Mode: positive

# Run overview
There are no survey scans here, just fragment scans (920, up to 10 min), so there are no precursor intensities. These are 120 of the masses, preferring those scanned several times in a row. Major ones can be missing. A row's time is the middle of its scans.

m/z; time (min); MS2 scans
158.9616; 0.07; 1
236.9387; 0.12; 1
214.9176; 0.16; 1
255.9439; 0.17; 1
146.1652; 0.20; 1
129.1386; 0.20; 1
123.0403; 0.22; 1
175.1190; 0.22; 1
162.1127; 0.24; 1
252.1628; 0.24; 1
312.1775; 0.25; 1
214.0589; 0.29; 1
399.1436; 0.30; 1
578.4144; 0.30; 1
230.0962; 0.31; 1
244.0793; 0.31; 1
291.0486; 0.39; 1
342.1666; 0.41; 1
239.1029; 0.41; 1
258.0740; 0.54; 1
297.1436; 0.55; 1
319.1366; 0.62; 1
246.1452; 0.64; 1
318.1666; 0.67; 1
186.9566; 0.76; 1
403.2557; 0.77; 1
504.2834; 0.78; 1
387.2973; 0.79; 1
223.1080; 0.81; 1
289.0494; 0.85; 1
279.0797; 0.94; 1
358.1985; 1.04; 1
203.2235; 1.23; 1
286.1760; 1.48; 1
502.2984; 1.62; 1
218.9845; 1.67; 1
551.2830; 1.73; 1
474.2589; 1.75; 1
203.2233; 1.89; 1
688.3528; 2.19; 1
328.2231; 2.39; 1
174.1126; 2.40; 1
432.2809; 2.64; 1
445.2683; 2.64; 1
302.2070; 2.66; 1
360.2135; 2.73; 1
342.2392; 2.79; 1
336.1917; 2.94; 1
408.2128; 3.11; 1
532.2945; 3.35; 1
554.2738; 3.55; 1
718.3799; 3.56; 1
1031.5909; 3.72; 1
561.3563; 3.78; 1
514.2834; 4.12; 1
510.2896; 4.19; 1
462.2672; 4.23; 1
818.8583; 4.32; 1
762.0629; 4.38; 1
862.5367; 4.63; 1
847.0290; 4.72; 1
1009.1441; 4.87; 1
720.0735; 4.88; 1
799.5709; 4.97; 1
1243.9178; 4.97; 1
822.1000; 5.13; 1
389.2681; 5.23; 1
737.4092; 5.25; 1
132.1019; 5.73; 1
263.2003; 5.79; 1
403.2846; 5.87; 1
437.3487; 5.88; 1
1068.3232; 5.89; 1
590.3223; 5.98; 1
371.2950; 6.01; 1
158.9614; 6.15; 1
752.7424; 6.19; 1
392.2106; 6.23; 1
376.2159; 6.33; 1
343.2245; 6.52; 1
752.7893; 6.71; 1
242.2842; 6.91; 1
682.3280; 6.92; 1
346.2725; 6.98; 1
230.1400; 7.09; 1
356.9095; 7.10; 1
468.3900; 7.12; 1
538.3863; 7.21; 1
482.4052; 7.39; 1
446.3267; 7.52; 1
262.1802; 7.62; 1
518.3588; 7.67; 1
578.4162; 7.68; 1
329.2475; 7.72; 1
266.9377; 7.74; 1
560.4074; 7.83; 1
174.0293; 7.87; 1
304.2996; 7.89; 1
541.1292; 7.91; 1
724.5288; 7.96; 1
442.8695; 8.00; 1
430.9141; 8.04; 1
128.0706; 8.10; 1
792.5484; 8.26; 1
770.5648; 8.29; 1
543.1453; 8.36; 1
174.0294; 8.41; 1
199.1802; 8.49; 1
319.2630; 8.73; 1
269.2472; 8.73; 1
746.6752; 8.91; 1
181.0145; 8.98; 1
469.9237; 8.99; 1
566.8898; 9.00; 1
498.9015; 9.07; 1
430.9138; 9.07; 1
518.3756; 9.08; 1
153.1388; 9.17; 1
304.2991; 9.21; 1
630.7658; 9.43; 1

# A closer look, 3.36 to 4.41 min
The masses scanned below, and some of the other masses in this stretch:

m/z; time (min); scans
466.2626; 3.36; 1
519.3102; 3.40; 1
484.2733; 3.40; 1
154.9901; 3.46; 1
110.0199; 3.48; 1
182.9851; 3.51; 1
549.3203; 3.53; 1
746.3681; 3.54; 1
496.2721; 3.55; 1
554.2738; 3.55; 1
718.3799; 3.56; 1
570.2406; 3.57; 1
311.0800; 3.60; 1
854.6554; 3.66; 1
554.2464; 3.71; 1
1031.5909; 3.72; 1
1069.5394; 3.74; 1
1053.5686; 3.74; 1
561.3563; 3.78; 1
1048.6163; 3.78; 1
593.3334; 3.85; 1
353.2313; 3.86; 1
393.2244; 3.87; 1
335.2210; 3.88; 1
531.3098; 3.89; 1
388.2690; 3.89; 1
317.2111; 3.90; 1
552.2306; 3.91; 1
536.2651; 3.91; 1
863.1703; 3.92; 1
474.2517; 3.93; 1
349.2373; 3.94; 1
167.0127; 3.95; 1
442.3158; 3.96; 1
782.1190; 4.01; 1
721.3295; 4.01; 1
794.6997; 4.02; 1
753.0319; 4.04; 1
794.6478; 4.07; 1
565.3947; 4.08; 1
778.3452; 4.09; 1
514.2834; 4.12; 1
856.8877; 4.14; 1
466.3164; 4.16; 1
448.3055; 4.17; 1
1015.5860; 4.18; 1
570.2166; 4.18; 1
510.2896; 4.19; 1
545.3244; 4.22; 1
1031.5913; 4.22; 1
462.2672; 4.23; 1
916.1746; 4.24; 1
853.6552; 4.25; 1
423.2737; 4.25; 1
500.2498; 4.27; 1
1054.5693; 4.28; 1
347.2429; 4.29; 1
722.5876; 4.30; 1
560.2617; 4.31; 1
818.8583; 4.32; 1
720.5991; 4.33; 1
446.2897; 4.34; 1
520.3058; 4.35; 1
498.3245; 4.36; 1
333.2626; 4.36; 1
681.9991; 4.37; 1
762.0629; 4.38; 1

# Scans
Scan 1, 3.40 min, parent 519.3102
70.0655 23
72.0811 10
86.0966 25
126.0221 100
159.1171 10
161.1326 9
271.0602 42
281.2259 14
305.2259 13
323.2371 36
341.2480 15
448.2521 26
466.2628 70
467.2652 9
Ion C25H47N2O7S+, likely [M+NH4]+ of C25H43NO7S; structure open. Estimated probability 0.94. Likely class: Steroids and steroid derivatives.
Peak formulas, by exact mass:
- m/z 70.0655 C4H8N+
- m/z 72.0811 C4H10N+
- m/z 86.0966 C5H12N+
- m/z 126.0221 C2H8NO3S+
- m/z 159.1171 C12H15+
- m/z 161.1326 C12H17+
- m/z 281.2259 C21H29+
- m/z 341.2480 C23H33O2+
- m/z 448.2521 C25H38NO4S+
- m/z 466.2628 C25H40NO5S+
Ranked candidates for C25H43NO7S [M+NH4]+:
- CC(CC(=O)NCCS(=O)(=O)O)C1CCC2C3C(O)C(O)C4CC(O)CCC4(C)C3CCC12C (in silico), p=15%
- CC(CC(=O)NCCS(=O)(=O)O)C1CCC2C3C(O)CC4CC(O)CCC4(C)C3CC(O)C12C, p=5%
- something else, p=80%

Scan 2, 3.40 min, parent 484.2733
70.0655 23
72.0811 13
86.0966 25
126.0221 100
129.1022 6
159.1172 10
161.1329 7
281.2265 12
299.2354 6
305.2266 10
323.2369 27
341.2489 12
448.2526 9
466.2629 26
Comes out with scan 1, and together they fit one molecule, C25H43NO7S, as [M+NH4]+ there and [M+H-H2O]+ here. So this ion is probably C25H42NO6S+.
Peak formulas, by exact mass:
- m/z 70.0655 C4H8N+
- m/z 72.0811 C4H10N+
- m/z 86.0966 C5H12N+
- m/z 126.0221 C2H8NO3S+
- m/z 159.1172 C12H15+
- m/z 161.1329 C12H17+
- m/z 281.2265 C21H29+
- m/z 305.2266 C23H29+
- m/z 323.2369 C23H31O+
- m/z 341.2489 C23H33O2+
- m/z 448.2526 C25H38NO4S+
- m/z 466.2629 C25H40NO5S+
Ranked candidates:
- CC(CC(=O)NCCS(=O)(=O)O)C1CCC2C3C(O)CC4CC(=O)CCC4(C)C3CCC12C as [M+H]+ (in silico), p=7%
- CC(CC(=O)NCCS(=O)(=O)O)C1CCC2C3C(O)C(O)C4CC(O)CCC4(C)C3CCC12C as [M+H-H2O]+ (in silico), p=4%
- something else, p=89%

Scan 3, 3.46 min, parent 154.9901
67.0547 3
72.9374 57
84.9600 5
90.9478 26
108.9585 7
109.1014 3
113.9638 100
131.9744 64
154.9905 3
Reads as inorganic or metal-containing ion. Estimated probability 0.80.

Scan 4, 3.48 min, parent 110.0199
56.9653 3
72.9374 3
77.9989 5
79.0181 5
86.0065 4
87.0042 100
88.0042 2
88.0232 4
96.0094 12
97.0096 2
Reads as inorganic or metal-containing ion. Estimated probability 0.92.

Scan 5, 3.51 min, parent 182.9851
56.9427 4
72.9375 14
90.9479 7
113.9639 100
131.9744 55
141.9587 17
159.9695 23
Reads as inorganic or metal-containing ion. Estimated probability 0.80.

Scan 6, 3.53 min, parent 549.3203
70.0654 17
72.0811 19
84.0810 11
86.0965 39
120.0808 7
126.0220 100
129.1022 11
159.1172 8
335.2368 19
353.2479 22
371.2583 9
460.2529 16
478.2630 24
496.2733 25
Best ion formula, uncertain: C26H49N2O8S+. This ion alone may not settle the call. Estimated probability 0.56.
Peak formulas, by exact mass:
- m/z 70.0654 C4H8N+
- m/z 72.0811 C4H10N+
- m/z 84.0810 C5H10N+
- m/z 86.0965 C5H12N+
- m/z 120.0808 C8H10N+
- m/z 126.0220 C2H8NO3S+
- m/z 129.1022 C6H13N2O+
- m/z 159.1172 C12H15+
- m/z 371.2583 C24H35O3+
- m/z 460.2529 C26H38NO4S+
- m/z 478.2630 C26H40NO5S+
- m/z 496.2733 C26H42NO6S+

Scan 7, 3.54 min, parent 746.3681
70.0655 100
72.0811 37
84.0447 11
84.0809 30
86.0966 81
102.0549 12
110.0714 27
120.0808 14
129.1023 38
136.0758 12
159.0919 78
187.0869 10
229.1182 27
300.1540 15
Fragments with one fitting formula: 159.0919 C10H11N2+, 136.0758 C8H10NO+, 129.1023 C6H13N2O+, 120.0808 C8H10N+, 110.0714 C5H8N3+, 102.0549 C4H8NO2+, 86.0966 C5H12N+, 84.0809 C5H10N+, 84.0447 C4H6NO+, 72.0811 C4H10N+, 70.0655 C4H8N+. No formula scored well. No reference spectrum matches.

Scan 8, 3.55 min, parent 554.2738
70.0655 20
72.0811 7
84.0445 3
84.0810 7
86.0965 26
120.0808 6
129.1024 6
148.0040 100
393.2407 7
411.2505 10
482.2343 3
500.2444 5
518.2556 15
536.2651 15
Best ion formula, uncertain: C26H45NNaO8S+. Estimated probability 0.66.
Peak formulas, by exact mass:
- m/z 70.0655 C4H8N+
- m/z 72.0811 C4H10N+
- m/z 84.0810 C5H10N+
- m/z 86.0965 C5H12N+
- m/z 120.0808 C8H10N+
- m/z 536.2651 C26H43NNaO7S+
Ranked candidates for C26H45NO8S [M+Na]+:
- CC(CCC(=O)NCCS(=O)(=O)O)C1CCC2C3C(O)CC4C(O)C(O)CCC4(C)C3CC(O)C12C, p=5%
- CC(CCC(=O)NCCS(=O)(=O)O)C1CCC2(O)C3C(O)CC4CC(O)CC(O)C4(C)C3CCC12C, p=4%
- CC(CCC(=O)NCCS(=O)(=O)O)C1CCC2C3C(O)C(O)C4CC(O)CCC4(C)C3CC(O)C12C (in silico), p=3%
- something else, p=88%

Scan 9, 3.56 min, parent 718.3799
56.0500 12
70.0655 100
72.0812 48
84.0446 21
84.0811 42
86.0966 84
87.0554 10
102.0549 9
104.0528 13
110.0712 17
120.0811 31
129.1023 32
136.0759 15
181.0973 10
Best ion formula, uncertain: C34H52N7O10+. This scan alone may not settle the call. Estimated probability 0.58.
Peak formulas, by exact mass:
- m/z 56.0500 C3H6N+
- m/z 70.0655 C4H8N+
- m/z 72.0812 C4H10N+
- m/z 84.0446 C4H6NO+
- m/z 84.0811 C5H10N+
- m/z 86.0966 C5H12N+
- m/z 87.0554 C3H7N2O+
- m/z 102.0549 C4H8NO2+
- m/z 110.0712 C5H8N3+
- m/z 120.0811 C8H10N+
- m/z 129.1023 C6H13N2O+
- m/z 136.0759 C8H10NO+
- m/z 181.0973 C9H13N2O2+
Ranked candidates for C34H51N7O10 [M+H]+:
- CC(=O)NC(C(=O)NC(CC(N)=O)C(=O)N1CCCC1C(=O)NC(C(=O)NC(C(=O)NC(Cc1ccccc1)C(=O)O)C(C)C)C(C)O)C(C)C (in silico), p=10%
- something else, p=90%

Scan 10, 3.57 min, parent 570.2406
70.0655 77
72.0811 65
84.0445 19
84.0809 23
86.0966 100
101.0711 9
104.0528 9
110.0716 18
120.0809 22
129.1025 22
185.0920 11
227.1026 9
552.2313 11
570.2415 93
Neutral losses: H2O to 552.2313. Fragments with one fitting formula: 129.1025 C6H13N2O+, 120.0809 C8H10N+, 110.0716 C5H8N3+, 101.0711 C4H9N2O+, 86.0966 C5H12N+, 84.0809 C5H10N+, 84.0445 C4H6NO+, 72.0811 C4H10N+, 70.0655 C4H8N+. Ranked ion formulas (unconfirmed): C24H36N5O11+ 0.17. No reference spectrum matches.

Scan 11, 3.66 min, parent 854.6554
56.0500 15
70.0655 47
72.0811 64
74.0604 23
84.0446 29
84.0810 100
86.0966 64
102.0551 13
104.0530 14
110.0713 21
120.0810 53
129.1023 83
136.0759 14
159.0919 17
Fragments with one fitting formula: 159.0919 C10H11N2+, 136.0759 C8H10NO+, 129.1023 C6H13N2O+, 120.0810 C8H10N+, 110.0713 C5H8N3+, 102.0551 C4H8NO2+, 86.0966 C5H12N+, 84.0810 C5H10N+, 84.0446 C4H6NO+, 74.0604 C3H8NO+, 72.0811 C4H10N+, 70.0655 C4H8N+, 56.0500 C3H6N+. No formula scored well. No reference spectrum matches.

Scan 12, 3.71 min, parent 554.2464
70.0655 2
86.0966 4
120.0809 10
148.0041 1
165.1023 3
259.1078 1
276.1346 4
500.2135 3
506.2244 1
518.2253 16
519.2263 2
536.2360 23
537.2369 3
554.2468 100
Neutral losses: H2O to 536.2360, 2 H2O to 518.2253, 3 H2O to 500.2135. Fragments with one fitting formula: 165.1023 C9H13N2O+, 120.0809 C8H10N+, 86.0966 C5H12N+, 70.0655 C4H8N+. Ranked ion formulas (unconfirmed): C30H34F2N3O5+ 0.17; C33H33FN3O4+ 0.10. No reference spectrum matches.

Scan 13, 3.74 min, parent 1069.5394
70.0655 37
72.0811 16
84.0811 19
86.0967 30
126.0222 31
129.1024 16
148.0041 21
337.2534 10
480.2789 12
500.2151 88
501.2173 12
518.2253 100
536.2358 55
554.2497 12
Fragments with one fitting formula: 129.1024 C6H13N2O+, 86.0967 C5H12N+, 84.0811 C5H10N+, 72.0811 C4H10N+, 70.0655 C4H8N+. No formula scored well. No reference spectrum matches.

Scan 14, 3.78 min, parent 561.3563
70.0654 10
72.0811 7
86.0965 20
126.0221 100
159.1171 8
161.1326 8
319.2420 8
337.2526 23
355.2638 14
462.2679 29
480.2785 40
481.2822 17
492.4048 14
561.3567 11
Best ion formula, uncertain: C28H53N2O7S+. Estimated probability 0.68. Likely class: Steroids and steroid derivatives.
Peak formulas, by exact mass:
- m/z 70.0654 C4H8N+
- m/z 72.0811 C4H10N+
- m/z 86.0965 C5H12N+
- m/z 126.0221 C2H8NO3S+
- m/z 159.1171 C12H15+
- m/z 161.1326 C12H17+
- m/z 319.2420 C16H35N2O2S+
- m/z 337.2526 C16H37N2O3S+
- m/z 462.2679 C26H40NO4S+
- m/z 480.2785 C26H42NO5S+
- m/z 561.3567 C28H53N2O7S+ precursor
Ranked candidates for C28H49NO7S [M+NH4]+:
- CCC1C(O)C2C3CCC(C(C)CCC(=O)NCCS(=O)(=O)O)C3(C)CC(O)C2C2(C)CCC(O)CC12, p=10%
- COC1(OC)CCC2(C)C(CC(O)C3C2CCC2(C)C(C(C)CCC(=O)NCCS(=O)(=O)O)CCC32)C1 (in silico), p=6%
- something else, p=84%

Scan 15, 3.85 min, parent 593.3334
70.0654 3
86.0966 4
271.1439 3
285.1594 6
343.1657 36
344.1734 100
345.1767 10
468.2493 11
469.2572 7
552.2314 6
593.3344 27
Ion C33H45N4O6+, likely [M+H]+ of C33H44N4O6; structure open. Estimated probability 0.74.
Peak formulas, by exact mass:
- m/z 86.0966 C5H12N+
- m/z 285.1594 C17H21N2O2+
- m/z 343.1657 C19H23N2O4+
- m/z 344.1734 C19H24N2O4+•
- m/z 468.2493 C26H34N3O5+
- m/z 593.3344 C33H45N4O6+ precursor
Ranked candidates for C33H44N4O6 [M+H]+:
- CCC1=C(C)C(Cc2[nH]c(C=C3N=C(CC4NC(=O)C(C)C4CC)C(C)=C3CCC(=O)O)c(CCC(=O)O)c2C)NC1=O (in silico), p=16%
- something else, p=84%

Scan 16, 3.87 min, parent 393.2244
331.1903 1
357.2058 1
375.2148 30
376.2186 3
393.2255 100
[M+Na]+ of C20H34O6; best candidate, uncertain: 6-keto-PGF1a, CCCCCC(O)C=CC1C(O)CC(O)C1CC(=O)CCCCC(=O)O. Estimated probability 0.65.
Peak formulas, by exact mass:
- m/z 375.2148 C20H32NaO5+
- m/z 393.2255 C20H34NaO6+ precursor
Ranked candidates for C20H34O6 [M+Na]+:
- 6-keto-PGF1a, CCCCCC(O)C=CC1C(O)CC(O)C1CC(=O)CCCCC(=O)O, p=65%
- TXB2, CCCCCC(O)C=CC1OC(O)CC(O)C1CC=CCCCC(=O)O, p=12%
- 19R-Hydroxy-PGE1, CC(O)CCCC(O)C=CC1C(O)CC(=O)C1CCCCCCC(=O)O, p=6%
- something else, p=17%

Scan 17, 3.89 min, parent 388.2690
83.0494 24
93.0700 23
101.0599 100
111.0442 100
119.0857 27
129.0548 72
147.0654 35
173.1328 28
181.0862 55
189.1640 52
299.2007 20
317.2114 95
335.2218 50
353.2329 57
Appears at about the same time as scan 16, and the two masses fit one molecule, C20H34O6, as [M+Na]+ there and [M+NH4]+ here. [M+NH4]+ of C20H34O6; best candidate, uncertain: 6-keto-PGF1a, CCCCCC(O)C=CC1C(O)CC(O)C1CC(=O)CCCCC(=O)O. Estimated probability 0.60. Likely class: Fatty Acyls.
Peak formulas, by exact mass:
- m/z 83.0494 C5H7O+
- m/z 93.0700 C7H9+
- m/z 101.0599 C5H9O2+
- m/z 111.0442 C6H7O2+
- m/z 119.0857 C9H11+
- m/z 129.0548 C6H9O3+
- m/z 147.0654 C6H11O4+
- m/z 173.1328 C13H17+
- m/z 181.0862 C10H13O3+
- m/z 189.1640 C14H21+
- m/z 299.2007 C20H27O2+
- m/z 317.2114 C20H29O3+
- m/z 335.2218 C20H31O4+
- m/z 353.2329 C20H33O5+
Ranked candidates for C20H34O6 [M+NH4]+:
- 6-keto-PGF1a, CCCCCC(O)C=CC1C(O)CC(O)C1CC(=O)CCCCC(=O)O, p=60%
- CCCCCC(O)C=CC1C(O)CC2OC(C(O)CCCC(=O)O)CC21, p=5%
- CCCCCC=CCC(O)C=CC(O)C1CC(O)C(CCCC(=O)O)O1, p=4%
- something else, p=31%

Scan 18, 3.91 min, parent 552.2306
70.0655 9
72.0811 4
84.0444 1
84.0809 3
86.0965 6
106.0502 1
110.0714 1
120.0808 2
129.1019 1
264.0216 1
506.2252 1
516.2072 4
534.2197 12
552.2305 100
Neutral losses: H2O to 534.2197. Fragments with one fitting formula: 120.0808 C8H10N+, 110.0714 C5H8N3+, 106.0502 C3H8NO3+, 86.0965 C5H12N+, 84.0809 C5H10N+, 84.0444 C4H6NO+, 72.0811 C4H10N+, 70.0655 C4H8N+. Ranked ion formulas (unconfirmed): C24H34N5O10+ 0.36. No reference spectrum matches.

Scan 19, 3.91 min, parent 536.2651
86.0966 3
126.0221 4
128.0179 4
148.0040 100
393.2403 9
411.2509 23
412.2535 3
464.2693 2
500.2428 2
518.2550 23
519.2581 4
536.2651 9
[M+Na]+ of C26H43NO7S; a weak lead is CC(CCC(=O)NCCS(=O)(=O)O)C1CCC2C3C(O)CC4CC(O)CCC4(C)C3CC(=O)C12C or something close to it. Estimated probability 0.63. Likely class: Steroids and steroid derivatives.
Peak formulas, by exact mass:
- m/z 126.0221 C2H8NO3S+
- m/z 411.2509 C24H36NaO4+
- m/z 518.2550 C26H41NNaO6S+
- m/z 536.2651 C26H43NNaO7S+ precursor

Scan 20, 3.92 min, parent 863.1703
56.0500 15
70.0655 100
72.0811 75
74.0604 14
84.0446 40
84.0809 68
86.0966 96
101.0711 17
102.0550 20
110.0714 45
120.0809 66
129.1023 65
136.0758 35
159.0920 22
Fragments with one fitting formula: 159.0920 C10H11N2+, 136.0758 C8H10NO+, 129.1023 C6H13N2O+, 120.0809 C8H10N+, 110.0714 C5H8N3+, 102.0550 C4H8NO2+, 101.0711 C4H9N2O+, 86.0966 C5H12N+, 84.0809 C5H10N+, 84.0446 C4H6NO+, 74.0604 C3H8NO+, 72.0811 C4H10N+, 70.0655 C4H8N+, 56.0500 C3H6N+. No formula scored well. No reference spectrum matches.

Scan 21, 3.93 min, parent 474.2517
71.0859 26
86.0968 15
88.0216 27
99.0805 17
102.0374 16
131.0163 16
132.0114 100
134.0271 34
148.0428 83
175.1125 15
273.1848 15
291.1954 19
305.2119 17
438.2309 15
Ion C23H40NO7S+, likely [M+H]+ of C23H39NO7S; structure open. Estimated probability 0.84.
Peak formulas, by exact mass:
- m/z 71.0859 C5H11+
- m/z 86.0968 C5H12N+
- m/z 88.0216 C3H6NS+
- m/z 99.0805 C6H11O+
- m/z 102.0374 C4H8NS+
- m/z 131.0163 C5H7O2S+
- m/z 132.0114 C4H6NO2S+
- m/z 134.0271 C4H8NO2S+
- m/z 148.0428 C5H10NO2S+
- m/z 175.1125 C12H15O+
- m/z 273.1848 C18H25O2+
- m/z 291.1954 C18H27O3+
- m/z 305.2119 C19H29O3+
- m/z 438.2309 C23H36NO5S+

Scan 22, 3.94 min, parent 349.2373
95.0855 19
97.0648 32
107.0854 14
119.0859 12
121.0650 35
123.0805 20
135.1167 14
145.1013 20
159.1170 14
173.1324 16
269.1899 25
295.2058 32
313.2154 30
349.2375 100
[M+H]+ of C21H32O4; best candidate, uncertain: 20beta-dihydrocorticosterone, CC12CCC(=O)C=C1CCC1C2C(O)CC2(C)C(C(O)CO)CCC12. Estimated probability 0.53. Likely class: Steroids and steroid derivatives.
Peak formulas, by exact mass:
- m/z 95.0855 C7H11+
- m/z 97.0648 C6H9O+
- m/z 107.0854 C8H11+
- m/z 119.0859 C9H11+
- m/z 121.0650 C8H9O+
- m/z 123.0805 C8H11O+
- m/z 135.1167 C10H15+
- m/z 145.1013 C11H13+
- m/z 159.1170 C12H15+
- m/z 173.1324 C13H17+
- m/z 269.1899 C19H25O+
- m/z 295.2058 C21H27O+
- m/z 313.2154 C21H29O2+
- m/z 349.2375 C21H33O4+ precursor
Ranked candidates for C21H32O4 [M+H]+:
- 20beta-dihydrocorticosterone, CC12CCC(=O)C=C1CCC1C2C(O)CC2(C)C(C(O)CO)CCC12, p=53%
- CC12CCC3C(CCC4=CC(=O)CC(O)C43C)C1CCC2C(O)CO, p=5%
- something else, p=42%

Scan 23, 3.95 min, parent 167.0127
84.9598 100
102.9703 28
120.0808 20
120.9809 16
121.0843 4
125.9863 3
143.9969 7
Likely calcium adduct ion: CaC5H7N2O2+. Estimated probability 0.86.

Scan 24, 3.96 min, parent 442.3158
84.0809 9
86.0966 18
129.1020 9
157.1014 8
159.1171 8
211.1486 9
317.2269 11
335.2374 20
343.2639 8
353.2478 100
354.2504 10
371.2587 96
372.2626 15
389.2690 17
[M+NH4]+ of C24H40O6; best candidate, uncertain: CC(CCC(=O)O)C1CCC2C3C(O)C(O)C4CC(O)CCC4(C)C3CC(O)C12C. Estimated probability 0.65.
Peak formulas, by exact mass:
- m/z 157.1014 C12H13+
- m/z 159.1171 C12H15+
- m/z 211.1486 C16H19+
- m/z 343.2639 C23H35O2+
- m/z 353.2478 C24H33O2+
- m/z 371.2587 C24H35O3+
- m/z 389.2690 C24H37O4+
Ranked candidates for C24H40O6 [M+NH4]+:
- CC(CCC(=O)O)C1CCC2C3C(O)C(O)C4CC(O)CCC4(C)C3CC(O)C12C, p=65%
- CC(CCC(=O)O)C1CCC2C3C(O)CC4(O)CC(O)CCC4(C)C3CC(O)C12C, p=4%
- 2b-Hydroxycholate, CC(CCC(=O)O)C1CCC2C3C(O)CC4CC(O)C(O)CC4(C)C3CC(O)C12C, p=3%
- something else, p=28%

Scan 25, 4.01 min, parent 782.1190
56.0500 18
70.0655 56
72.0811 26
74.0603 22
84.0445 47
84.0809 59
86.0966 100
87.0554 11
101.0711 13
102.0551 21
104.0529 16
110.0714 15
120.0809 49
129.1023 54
Fragments with one fitting formula: 129.1023 C6H13N2O+, 120.0809 C8H10N+, 110.0714 C5H8N3+, 102.0551 C4H8NO2+, 101.0711 C4H9N2O+, 87.0554 C3H7N2O+, 86.0966 C5H12N+, 84.0809 C5H10N+, 84.0445 C4H6NO+, 74.0603 C3H8NO+, 72.0811 C4H10N+, 70.0655 C4H8N+, 56.0500 C3H6N+. No formula scored well. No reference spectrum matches.

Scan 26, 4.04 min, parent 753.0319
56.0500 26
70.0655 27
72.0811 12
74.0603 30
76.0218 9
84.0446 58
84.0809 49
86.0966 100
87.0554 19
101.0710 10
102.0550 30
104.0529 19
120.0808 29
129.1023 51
Fragments with one fitting formula: 129.1023 C6H13N2O+, 120.0808 C8H10N+, 102.0550 C4H8NO2+, 101.0710 C4H9N2O+, 87.0554 C3H7N2O+, 86.0966 C5H12N+, 84.0809 C5H10N+, 84.0446 C4H6NO+, 74.0603 C3H8NO+, 72.0811 C4H10N+, 70.0655 C4H8N+, 56.0500 C3H6N+. No formula scored well. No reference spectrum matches.

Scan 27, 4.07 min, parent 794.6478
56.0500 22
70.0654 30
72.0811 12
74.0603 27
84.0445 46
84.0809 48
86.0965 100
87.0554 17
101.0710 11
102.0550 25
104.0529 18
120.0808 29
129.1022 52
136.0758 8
Fragments with one fitting formula: 136.0758 C8H10NO+, 129.1022 C6H13N2O+, 120.0808 C8H10N+, 102.0550 C4H8NO2+, 101.0710 C4H9N2O+, 87.0554 C3H7N2O+, 86.0965 C5H12N+, 84.0809 C5H10N+, 84.0445 C4H6NO+, 74.0603 C3H8NO+, 72.0811 C4H10N+, 70.0654 C4H8N+, 56.0500 C3H6N+. No formula scored well. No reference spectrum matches.

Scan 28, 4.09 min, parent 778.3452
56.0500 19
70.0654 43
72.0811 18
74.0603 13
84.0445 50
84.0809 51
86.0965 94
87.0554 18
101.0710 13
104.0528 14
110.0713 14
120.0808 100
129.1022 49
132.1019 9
Fragments with one fitting formula: 132.1019 C6H14NO2+, 129.1022 C6H13N2O+, 120.0808 C8H10N+, 110.0713 C5H8N3+, 101.0710 C4H9N2O+, 87.0554 C3H7N2O+, 86.0965 C5H12N+, 84.0809 C5H10N+, 84.0445 C4H6NO+, 74.0603 C3H8NO+, 72.0811 C4H10N+, 70.0654 C4H8N+, 56.0500 C3H6N+. No formula scored well. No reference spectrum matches.

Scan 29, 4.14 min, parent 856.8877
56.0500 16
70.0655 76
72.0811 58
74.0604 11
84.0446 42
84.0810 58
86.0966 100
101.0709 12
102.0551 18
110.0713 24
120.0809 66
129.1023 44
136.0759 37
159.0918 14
Fragments with one fitting formula: 159.0918 C10H11N2+, 136.0759 C8H10NO+, 129.1023 C6H13N2O+, 120.0809 C8H10N+, 110.0713 C5H8N3+, 102.0551 C4H8NO2+, 101.0709 C4H9N2O+, 86.0966 C5H12N+, 84.0810 C5H10N+, 84.0446 C4H6NO+, 74.0604 C3H8NO+, 72.0811 C4H10N+, 70.0655 C4H8N+, 56.0500 C3H6N+. No formula scored well. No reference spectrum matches.

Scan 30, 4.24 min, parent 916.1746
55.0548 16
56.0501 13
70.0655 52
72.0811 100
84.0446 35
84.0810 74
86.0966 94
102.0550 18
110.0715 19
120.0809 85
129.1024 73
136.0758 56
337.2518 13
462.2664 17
Fragments with one fitting formula: 136.0758 C8H10NO+, 129.1024 C6H13N2O+, 120.0809 C8H10N+, 110.0715 C5H8N3+, 102.0550 C4H8NO2+, 86.0966 C5H12N+, 84.0810 C5H10N+, 84.0446 C4H6NO+, 72.0811 C4H10N+, 70.0655 C4H8N+, 56.0501 C3H6N+, 55.0548 C4H7+. No formula scored well. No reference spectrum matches.

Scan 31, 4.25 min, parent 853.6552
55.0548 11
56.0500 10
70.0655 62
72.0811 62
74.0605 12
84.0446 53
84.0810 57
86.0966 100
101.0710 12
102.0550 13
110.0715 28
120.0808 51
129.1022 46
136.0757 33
Fragments with one fitting formula: 136.0757 C8H10NO+, 129.1022 C6H13N2O+, 120.0808 C8H10N+, 110.0715 C5H8N3+, 102.0550 C4H8NO2+, 101.0710 C4H9N2O+, 86.0966 C5H12N+, 84.0810 C5H10N+, 84.0446 C4H6NO+, 74.0605 C3H8NO+, 72.0811 C4H10N+, 70.0655 C4H8N+, 56.0500 C3H6N+, 55.0548 C4H7+. No formula scored well. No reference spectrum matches.

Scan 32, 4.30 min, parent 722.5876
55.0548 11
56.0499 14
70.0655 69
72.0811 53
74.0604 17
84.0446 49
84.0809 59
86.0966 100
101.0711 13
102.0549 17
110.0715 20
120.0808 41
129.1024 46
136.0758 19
Ranked ion formulas (unconfirmed): C38H80N3O9+ 0.70. If C38H80N3O9+: peaks explained: 136.0758 C8H10NO+, 129.1024 C6H13N2O+, 120.0808 C8H10N+, 110.0715 C5H8N3+, 102.0549 C4H8NO2+, 101.0711 C4H9N2O+, 86.0966 C5H12N+, 84.0809 C5H10N+, 84.0446 C4H6NO+, 74.0604 C3H8NO+, 72.0811 C4H10N+, 70.0655 C4H8N+, 56.0499 C3H6N+, 55.0548 C4H7+. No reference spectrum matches.

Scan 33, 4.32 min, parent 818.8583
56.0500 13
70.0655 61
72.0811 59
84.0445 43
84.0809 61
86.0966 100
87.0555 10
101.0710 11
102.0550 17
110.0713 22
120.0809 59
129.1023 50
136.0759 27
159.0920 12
Fragments with one fitting formula: 159.0920 C10H11N2+, 136.0759 C8H10NO+, 129.1023 C6H13N2O+, 120.0809 C8H10N+, 110.0713 C5H8N3+, 102.0550 C4H8NO2+, 101.0710 C4H9N2O+, 87.0555 C3H7N2O+, 86.0966 C5H12N+, 84.0809 C5H10N+, 84.0445 C4H6NO+, 72.0811 C4H10N+, 70.0655 C4H8N+, 56.0500 C3H6N+. No formula scored well. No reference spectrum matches.

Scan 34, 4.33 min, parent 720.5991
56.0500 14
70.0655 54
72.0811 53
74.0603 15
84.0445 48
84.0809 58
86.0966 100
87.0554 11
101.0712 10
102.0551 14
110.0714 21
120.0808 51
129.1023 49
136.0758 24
Fragments with one fitting formula: 136.0758 C8H10NO+, 129.1023 C6H13N2O+, 120.0808 C8H10N+, 110.0714 C5H8N3+, 102.0551 C4H8NO2+, 101.0712 C4H9N2O+, 87.0554 C3H7N2O+, 86.0966 C5H12N+, 84.0809 C5H10N+, 84.0445 C4H6NO+, 74.0603 C3H8NO+, 72.0811 C4H10N+, 70.0655 C4H8N+, 56.0500 C3H6N+. No formula scored well. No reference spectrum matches.

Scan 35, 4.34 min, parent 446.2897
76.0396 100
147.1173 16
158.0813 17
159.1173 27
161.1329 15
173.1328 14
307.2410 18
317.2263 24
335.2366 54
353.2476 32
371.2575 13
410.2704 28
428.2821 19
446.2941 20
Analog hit: glycohyocholic acid | CC(CCC(=O)NCC(=O)O)C1CCC2C3C(O)C(O)C4CC(O)CCC4(C)C3CCC12C | [M+H-H2O]+ | delta -2.0157 | -H2. 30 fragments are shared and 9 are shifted. That gives C26H40NO5+.
Peak formulas, by exact mass:
- m/z 76.0396 C2H6NO2+
- m/z 147.1173 C11H15+
- m/z 158.0813 C7H12NO3+
- m/z 159.1173 C12H15+
- m/z 161.1329 C12H17+
- m/z 173.1328 C13H17+
- m/z 307.2410 C23H31+
- m/z 317.2263 C24H29+
- m/z 335.2366 C24H31O+
- m/z 353.2476 C24H33O2+
- m/z 371.2575 C24H35O3+
- m/z 410.2704 C26H36NO3+
- m/z 446.2941 C26H40NO5+ precursor

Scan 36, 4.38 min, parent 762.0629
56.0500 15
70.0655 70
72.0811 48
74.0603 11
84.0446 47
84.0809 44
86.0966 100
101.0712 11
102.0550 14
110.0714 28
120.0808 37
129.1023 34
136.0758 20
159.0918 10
Fragments with one fitting formula: 159.0918 C10H11N2+, 136.0758 C8H10NO+, 129.1023 C6H13N2O+, 120.0808 C8H10N+, 110.0714 C5H8N3+, 102.0550 C4H8NO2+, 101.0712 C4H9N2O+, 86.0966 C5H12N+, 84.0809 C5H10N+, 84.0446 C4H6NO+, 74.0603 C3H8NO+, 72.0811 C4H10N+, 70.0655 C4H8N+, 56.0500 C3H6N+. No formula scored well. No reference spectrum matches.

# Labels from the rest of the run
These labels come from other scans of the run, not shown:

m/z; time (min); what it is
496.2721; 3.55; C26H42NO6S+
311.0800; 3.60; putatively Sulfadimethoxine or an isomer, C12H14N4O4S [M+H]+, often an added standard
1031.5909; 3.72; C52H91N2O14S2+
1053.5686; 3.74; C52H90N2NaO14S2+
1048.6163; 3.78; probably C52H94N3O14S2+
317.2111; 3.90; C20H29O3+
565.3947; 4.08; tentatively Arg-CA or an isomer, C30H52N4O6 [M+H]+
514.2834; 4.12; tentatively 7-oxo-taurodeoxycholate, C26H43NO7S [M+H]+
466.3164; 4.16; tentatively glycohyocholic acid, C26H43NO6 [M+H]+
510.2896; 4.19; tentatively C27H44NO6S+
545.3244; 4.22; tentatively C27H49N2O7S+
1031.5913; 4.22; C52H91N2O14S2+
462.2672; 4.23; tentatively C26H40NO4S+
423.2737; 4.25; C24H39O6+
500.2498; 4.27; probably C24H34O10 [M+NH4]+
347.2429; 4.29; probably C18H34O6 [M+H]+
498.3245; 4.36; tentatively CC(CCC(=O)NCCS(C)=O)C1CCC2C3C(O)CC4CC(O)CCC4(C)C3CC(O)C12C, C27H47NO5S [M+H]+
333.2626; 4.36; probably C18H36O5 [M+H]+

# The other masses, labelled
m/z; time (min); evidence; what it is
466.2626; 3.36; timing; probably [M+H-2H2O]+ of the molecule that gives 519.3102 (C25H43NO7S)
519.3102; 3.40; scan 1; probably C25H43NO7S [M+NH4]+
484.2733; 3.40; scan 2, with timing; probably [M+H-H2O]+ of the molecule that gives 519.3102 (C25H43NO7S)
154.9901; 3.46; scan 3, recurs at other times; probably an inorganic or metal-containing ion (perhaps background, or a peak's tail)
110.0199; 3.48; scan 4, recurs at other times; probably an inorganic or metal-containing ion (perhaps background, or a peak's tail)
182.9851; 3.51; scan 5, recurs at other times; probably an inorganic or metal-containing ion (perhaps background, or a peak's tail)
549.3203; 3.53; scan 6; tentatively C26H49N2O8S+
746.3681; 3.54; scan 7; unknown
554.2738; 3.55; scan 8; tentatively C26H45NNaO8S+
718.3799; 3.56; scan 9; tentatively C34H52N7O10+
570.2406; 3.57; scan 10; unknown
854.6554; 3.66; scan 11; unknown
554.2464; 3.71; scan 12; unknown
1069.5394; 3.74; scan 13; unknown
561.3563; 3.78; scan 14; tentatively C28H53N2O7S+
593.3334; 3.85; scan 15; probably C33H44N4O6 [M+H]+
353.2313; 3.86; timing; probably [M+H-H2O]+ of the molecule that gives 388.2690 (tentatively 6-keto-PGF1a)
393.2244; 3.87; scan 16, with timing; probably [M+Na]+ of the molecule that gives 388.2690 (tentatively 6-keto-PGF1a)
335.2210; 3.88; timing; probably [M+H-2H2O]+ of the molecule that gives 388.2690 (tentatively 6-keto-PGF1a)
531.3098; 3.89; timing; probably [M+NH4]+ of the molecule that gives 536.2651 (C26H43NO7S)
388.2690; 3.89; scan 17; tentatively 6-keto-PGF1a, C20H34O6 [M+NH4]+
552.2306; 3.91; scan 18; unknown
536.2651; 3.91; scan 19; tentatively CC(CCC(=O)NCCS(=O)(=O)O)C1CCC2C3C(O)CC4CC(O)CCC4(C)C3CC(=O)C12C or an isomer, C26H43NO7S [M+Na]+
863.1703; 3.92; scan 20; unknown
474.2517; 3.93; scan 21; probably C23H39NO7S [M+H]+
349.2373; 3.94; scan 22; tentatively 20beta-dihydrocorticosterone, C21H32O4 [M+H]+
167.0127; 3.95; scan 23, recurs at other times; probably a calcium adduct ion (perhaps background, or a peak's tail)
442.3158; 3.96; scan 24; tentatively CC(CCC(=O)O)C1CCC2C3C(O)C(O)C4CC(O)CCC4(C)C3CC(O)C12C, C24H40O6 [M+NH4]+
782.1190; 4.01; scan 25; unknown
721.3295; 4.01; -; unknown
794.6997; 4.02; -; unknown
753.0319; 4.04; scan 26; unknown
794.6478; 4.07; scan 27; unknown
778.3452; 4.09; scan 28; unknown
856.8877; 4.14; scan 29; unknown
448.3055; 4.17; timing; probably [M+H-H2O]+ of the molecule that gives 466.3164 (tentatively glycohyocholic acid)
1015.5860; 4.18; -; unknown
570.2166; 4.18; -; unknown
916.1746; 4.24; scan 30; unknown
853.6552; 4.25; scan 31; unknown
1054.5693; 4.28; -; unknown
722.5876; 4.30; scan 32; unknown
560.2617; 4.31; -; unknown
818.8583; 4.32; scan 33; unknown
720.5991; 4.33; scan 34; unknown
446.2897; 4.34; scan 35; C26H40NO5+
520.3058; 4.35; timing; probably [M+Na]+ of the molecule that gives 498.3245 (C27H47NO5S)
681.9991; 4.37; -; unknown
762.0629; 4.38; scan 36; unknown

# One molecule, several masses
- At 3.40 min, 3 masses probably come from one molecule, C25H43NO7S: 519.3102 [M+NH4]+, 484.2733 [M+H-H2O]+ and 466.2626 [M+H-2H2O]+.
- At 3.89 min, 4 masses probably come from one molecule, tentatively 6-keto-PGF1a (C20H34O6): 388.2690 [M+NH4]+, 393.2244 [M+Na]+, 353.2313 [M+H-H2O]+ and 335.2210 [M+H-2H2O]+.
- At 3.91 min, 2 masses probably come from one molecule, tentatively CC(CCC(=O)NCCS(=O)(=O)O)C1CCC2C3C(O)CC4CC(O)CCC4(C)C3CC(=O)C12C or an isomer (C26H43NO7S): 536.2651 [M+Na]+ and 531.3098 [M+NH4]+.
- At 4.16 min, 2 masses probably come from one molecule, tentatively glycohyocholic acid (C26H43NO6): 466.3164 [M+H]+ and 448.3055 [M+H-H2O]+.
- At 4.36 min, 2 masses probably come from one molecule, tentatively CC(CCC(=O)NCCS(C)=O)C1CCC2C3C(O)CC4CC(O)CCC4(C)C3CC(O)C12C (C27H47NO5S): 498.3245 [M+H]+ and 520.3058 [M+Na]+.